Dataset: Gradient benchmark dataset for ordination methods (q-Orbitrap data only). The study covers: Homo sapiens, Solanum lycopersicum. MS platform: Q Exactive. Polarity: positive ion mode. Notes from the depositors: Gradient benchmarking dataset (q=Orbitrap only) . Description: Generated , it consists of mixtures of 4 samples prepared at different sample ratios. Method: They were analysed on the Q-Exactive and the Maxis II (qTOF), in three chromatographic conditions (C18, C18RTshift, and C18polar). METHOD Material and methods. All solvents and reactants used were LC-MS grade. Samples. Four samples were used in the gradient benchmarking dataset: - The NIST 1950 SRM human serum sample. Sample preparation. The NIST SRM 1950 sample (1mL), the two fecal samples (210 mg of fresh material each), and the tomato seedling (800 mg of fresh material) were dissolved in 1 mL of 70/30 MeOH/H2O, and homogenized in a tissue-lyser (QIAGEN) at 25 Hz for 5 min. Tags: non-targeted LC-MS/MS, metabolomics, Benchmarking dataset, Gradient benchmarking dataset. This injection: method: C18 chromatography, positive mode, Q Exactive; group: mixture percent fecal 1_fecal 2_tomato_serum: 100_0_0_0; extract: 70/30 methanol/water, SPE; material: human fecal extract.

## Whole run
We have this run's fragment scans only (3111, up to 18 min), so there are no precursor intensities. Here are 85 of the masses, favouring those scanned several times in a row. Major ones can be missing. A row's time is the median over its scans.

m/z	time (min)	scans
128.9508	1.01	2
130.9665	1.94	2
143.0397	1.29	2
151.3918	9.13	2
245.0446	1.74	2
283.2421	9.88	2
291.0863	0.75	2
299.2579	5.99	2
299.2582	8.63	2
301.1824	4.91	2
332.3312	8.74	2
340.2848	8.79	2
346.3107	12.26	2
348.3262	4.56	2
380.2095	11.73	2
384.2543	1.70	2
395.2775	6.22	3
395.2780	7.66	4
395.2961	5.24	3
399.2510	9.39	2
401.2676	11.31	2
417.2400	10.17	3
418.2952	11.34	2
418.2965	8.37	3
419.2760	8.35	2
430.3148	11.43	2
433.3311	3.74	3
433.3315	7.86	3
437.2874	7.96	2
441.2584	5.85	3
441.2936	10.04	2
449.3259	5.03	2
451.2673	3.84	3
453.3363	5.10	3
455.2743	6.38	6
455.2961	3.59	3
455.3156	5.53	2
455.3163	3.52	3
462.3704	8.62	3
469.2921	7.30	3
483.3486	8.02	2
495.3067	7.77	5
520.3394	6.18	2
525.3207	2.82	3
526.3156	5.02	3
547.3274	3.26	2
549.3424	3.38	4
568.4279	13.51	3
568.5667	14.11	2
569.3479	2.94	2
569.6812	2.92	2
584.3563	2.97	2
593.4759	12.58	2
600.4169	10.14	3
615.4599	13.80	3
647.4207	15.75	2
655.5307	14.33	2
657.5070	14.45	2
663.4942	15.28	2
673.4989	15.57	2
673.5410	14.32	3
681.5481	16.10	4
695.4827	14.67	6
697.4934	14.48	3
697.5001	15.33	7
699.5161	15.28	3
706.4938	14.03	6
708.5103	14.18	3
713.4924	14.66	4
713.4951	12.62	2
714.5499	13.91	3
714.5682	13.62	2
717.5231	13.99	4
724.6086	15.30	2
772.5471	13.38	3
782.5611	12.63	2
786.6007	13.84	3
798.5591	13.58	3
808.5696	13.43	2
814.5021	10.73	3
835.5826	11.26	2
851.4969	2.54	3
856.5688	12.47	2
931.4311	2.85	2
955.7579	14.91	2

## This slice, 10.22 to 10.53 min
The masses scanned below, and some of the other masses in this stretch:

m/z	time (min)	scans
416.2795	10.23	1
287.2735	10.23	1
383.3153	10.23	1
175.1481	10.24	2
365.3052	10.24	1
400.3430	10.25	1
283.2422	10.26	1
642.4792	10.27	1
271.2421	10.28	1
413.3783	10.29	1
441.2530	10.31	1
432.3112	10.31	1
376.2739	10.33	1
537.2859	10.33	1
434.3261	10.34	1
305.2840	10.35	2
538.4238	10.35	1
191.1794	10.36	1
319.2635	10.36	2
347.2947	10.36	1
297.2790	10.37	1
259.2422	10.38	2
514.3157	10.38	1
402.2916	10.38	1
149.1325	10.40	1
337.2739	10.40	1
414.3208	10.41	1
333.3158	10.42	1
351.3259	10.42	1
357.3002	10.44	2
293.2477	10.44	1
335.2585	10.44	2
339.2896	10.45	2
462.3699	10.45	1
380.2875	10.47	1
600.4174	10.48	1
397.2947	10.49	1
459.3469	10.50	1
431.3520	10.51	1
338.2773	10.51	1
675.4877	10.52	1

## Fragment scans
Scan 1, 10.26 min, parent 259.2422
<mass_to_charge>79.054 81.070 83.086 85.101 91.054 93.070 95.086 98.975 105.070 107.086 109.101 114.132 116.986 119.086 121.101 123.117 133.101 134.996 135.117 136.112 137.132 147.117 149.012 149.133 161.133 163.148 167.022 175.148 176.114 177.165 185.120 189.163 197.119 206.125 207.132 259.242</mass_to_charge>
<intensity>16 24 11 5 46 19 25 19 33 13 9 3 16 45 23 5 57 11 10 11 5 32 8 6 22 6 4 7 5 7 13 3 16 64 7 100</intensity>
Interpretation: The ion is C19H31+.

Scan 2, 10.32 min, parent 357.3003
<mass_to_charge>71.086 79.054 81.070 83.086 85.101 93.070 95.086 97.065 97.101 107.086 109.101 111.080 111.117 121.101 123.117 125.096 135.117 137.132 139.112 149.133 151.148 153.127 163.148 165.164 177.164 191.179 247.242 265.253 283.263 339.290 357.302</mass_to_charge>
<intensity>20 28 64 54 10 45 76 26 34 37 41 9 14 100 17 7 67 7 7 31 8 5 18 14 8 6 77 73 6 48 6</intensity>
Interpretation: MG 18:1, C21H40O4, [M+H]+ (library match). Double-bond position and branching are not determined.

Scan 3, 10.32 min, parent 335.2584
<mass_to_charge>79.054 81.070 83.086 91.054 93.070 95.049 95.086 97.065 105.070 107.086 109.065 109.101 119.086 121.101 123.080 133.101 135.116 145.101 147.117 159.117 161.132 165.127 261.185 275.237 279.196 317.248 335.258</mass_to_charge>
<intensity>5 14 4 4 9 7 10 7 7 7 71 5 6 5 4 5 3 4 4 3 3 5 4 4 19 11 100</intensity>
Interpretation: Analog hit: FA 18:3 methyl ester | [M+H]+ | delta +42.0106 | +C2H2O. Ion C21H35O3+, neutral C21H34O3. The scaffold is a hypothesis.

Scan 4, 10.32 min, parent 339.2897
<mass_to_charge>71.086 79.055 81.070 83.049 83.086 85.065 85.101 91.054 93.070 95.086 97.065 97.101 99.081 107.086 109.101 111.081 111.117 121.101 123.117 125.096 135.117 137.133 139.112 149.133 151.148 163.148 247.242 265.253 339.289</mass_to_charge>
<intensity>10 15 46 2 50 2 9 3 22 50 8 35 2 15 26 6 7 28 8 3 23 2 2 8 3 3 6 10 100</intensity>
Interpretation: The ion is C21H39O3+.

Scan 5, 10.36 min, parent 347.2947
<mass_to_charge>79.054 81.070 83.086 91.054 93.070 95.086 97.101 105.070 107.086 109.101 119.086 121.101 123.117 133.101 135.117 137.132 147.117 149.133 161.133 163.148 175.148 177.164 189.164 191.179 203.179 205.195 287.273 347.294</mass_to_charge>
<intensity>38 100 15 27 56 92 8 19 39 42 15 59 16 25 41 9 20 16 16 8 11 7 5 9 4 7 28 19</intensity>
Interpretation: Tentatively the lipid FA 23:4 (C23H38O2, [M+H]+).

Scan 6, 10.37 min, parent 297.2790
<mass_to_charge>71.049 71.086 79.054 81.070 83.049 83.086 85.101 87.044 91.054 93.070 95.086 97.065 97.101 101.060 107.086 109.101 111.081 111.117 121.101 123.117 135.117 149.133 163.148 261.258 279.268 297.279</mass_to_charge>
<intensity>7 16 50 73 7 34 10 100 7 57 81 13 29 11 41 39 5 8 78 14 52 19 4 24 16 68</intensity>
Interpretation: C19H37O2+; most likely C19H36O2 as [M+H]+. No structure assigned.

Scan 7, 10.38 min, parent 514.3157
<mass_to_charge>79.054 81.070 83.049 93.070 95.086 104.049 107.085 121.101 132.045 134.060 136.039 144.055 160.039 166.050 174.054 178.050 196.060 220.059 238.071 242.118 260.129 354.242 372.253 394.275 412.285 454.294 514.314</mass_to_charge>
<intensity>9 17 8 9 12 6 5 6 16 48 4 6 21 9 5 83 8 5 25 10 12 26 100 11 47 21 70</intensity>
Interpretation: The ion is C30H44NO6+.

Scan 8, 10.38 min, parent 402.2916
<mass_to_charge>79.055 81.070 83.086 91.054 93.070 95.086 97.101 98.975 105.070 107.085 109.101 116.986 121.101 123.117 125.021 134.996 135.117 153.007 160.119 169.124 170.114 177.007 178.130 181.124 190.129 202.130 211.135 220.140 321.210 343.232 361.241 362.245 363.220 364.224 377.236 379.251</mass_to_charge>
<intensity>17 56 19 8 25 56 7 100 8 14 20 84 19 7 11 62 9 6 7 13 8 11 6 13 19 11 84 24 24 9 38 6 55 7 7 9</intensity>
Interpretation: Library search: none. No formula scored well. Low-mass fragments fit 109.101 C8H13+, 95.086 C7H11+, 93.070 C7H9+, 83.086 C6H11+, 81.070 C6H9+.

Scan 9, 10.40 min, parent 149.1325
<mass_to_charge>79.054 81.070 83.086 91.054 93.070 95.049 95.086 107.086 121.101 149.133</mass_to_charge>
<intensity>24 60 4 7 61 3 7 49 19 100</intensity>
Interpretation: The ion is C11H17+.

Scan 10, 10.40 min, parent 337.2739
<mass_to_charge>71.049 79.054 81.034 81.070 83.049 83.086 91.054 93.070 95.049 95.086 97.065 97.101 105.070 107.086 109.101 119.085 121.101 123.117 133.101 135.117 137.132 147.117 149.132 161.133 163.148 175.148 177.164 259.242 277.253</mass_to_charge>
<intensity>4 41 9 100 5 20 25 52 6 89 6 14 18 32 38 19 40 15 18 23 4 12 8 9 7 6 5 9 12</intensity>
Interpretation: C21H37O3+; most likely C21H38O4 as [M+H-H2O]+. No structure assigned.

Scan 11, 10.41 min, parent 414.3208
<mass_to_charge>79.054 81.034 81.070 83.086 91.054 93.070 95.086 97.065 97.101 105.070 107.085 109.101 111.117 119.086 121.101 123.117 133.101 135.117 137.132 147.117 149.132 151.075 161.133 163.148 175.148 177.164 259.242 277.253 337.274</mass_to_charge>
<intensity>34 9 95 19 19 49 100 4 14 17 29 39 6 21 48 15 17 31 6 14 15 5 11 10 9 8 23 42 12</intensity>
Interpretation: C23H44NO5+; most likely C23H40O5 as [M+NH4]+. No structure assigned.

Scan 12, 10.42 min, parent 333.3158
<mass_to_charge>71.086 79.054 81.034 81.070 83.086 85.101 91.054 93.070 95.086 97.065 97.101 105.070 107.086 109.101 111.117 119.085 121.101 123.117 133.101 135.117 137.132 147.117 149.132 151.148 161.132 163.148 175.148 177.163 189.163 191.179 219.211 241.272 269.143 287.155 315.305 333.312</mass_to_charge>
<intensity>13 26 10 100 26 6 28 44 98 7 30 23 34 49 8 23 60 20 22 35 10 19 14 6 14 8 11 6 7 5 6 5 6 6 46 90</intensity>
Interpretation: The ion is C23H41O+.

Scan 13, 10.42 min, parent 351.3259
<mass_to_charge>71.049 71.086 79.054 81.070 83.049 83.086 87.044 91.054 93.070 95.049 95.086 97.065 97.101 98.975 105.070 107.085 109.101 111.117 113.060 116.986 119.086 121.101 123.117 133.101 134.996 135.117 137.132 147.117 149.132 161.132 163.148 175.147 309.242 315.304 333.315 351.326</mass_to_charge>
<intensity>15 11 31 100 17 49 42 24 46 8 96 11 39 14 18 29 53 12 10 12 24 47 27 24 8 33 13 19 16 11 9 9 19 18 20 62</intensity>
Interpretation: The ion is C23H43O2+.

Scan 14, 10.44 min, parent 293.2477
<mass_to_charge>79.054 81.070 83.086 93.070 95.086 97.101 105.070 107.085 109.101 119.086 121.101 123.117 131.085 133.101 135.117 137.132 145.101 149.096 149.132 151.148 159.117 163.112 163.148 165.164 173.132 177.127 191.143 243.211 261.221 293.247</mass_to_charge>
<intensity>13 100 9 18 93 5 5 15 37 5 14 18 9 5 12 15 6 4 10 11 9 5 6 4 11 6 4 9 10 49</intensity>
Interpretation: C19H33O2+; most likely C19H32O2 as [M+H]+. No structure assigned.

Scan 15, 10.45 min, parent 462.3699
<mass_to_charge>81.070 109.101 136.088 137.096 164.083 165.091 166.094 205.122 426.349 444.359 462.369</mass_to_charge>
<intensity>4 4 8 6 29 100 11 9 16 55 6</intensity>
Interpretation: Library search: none. Candidate ion formulas, none certain: C25H53NO4P+ 0.72; C27H48N3O3+ 0.25. The first would be C25H52NO4P as [M+H]+. Mass differences fit H2O to 444.359, 2 H2O to 426.349. Low-mass fragments fit 165.091 C10H13O2+, 137.096 C9H13O+.

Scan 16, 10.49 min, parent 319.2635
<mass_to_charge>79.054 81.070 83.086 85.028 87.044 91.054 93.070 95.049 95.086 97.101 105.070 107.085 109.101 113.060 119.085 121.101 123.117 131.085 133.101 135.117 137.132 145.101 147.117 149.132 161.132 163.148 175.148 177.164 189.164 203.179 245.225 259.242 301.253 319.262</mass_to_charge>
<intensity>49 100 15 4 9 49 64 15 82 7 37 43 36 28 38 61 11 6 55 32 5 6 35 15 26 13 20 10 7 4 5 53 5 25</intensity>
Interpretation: The ion is C21H35O2+.

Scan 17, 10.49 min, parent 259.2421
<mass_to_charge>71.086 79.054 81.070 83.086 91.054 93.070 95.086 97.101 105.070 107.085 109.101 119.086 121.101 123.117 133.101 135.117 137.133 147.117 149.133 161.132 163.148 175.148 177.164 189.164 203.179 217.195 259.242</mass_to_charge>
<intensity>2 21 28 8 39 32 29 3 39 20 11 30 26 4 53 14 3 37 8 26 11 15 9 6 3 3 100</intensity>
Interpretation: The ion is C19H31+.

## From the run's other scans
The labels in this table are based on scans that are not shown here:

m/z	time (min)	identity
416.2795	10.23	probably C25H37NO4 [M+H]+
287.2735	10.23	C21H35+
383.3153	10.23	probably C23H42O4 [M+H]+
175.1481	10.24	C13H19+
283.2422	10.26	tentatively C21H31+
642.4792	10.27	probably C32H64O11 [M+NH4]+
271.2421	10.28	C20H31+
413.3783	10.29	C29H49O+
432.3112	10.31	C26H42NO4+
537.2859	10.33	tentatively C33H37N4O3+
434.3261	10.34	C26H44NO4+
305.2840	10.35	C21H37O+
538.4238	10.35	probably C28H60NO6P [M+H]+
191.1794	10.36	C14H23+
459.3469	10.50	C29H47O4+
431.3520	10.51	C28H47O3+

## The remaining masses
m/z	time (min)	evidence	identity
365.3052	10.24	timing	probably [M+H-H2O]+ of the molecule that gives 383.3153 (C23H42O4)
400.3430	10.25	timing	probably [M+NH4]+ of the molecule that gives 383.3153 (C23H42O4)
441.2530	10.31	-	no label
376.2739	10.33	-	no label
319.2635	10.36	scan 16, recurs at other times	C21H35O2+ (perhaps background, or a peak's tail)
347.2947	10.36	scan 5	tentatively FA 23:4, C23H38O2 [M+H]+
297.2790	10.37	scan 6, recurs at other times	probably C19H36O2 [M+H]+ (perhaps background, or a peak's tail)
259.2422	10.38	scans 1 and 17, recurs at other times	C19H31+ (perhaps background, or a peak's tail)
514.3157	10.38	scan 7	C30H44NO6+
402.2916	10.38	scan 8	no label
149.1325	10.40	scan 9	C11H17+
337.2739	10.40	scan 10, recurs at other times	probably C21H38O4 [M+H-H2O]+ (perhaps background, or a peak's tail)
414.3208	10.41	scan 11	probably C23H40O5 [M+NH4]+
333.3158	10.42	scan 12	C23H41O+
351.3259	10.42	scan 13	C23H43O2+
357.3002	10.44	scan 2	putatively MG 18:1, C21H40O4 [M+H]+
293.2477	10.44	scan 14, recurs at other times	probably C19H32O2 [M+H]+ (perhaps background, or a peak's tail)
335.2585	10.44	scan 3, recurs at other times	probably C21H34O3 [M+H]+ (perhaps background, or a peak's tail)
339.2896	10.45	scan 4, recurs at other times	C21H39O3+ (perhaps background, or a peak's tail)
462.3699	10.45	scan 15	no label
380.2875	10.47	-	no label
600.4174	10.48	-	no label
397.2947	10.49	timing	probably [M+H]+ of the molecule that gives 414.3208 (C23H40O5)
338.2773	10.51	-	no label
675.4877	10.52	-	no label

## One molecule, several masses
- At 10.23 min, 3 masses probably come from one molecule, C23H42O4: 383.3153 [M+H]+, 400.3430 [M+NH4]+ and 365.3052 [M+H-H2O]+.
- At 10.41 min, 2 masses probably come from one molecule, C23H40O5: 414.3208 [M+NH4]+ and 397.2947 [M+H]+.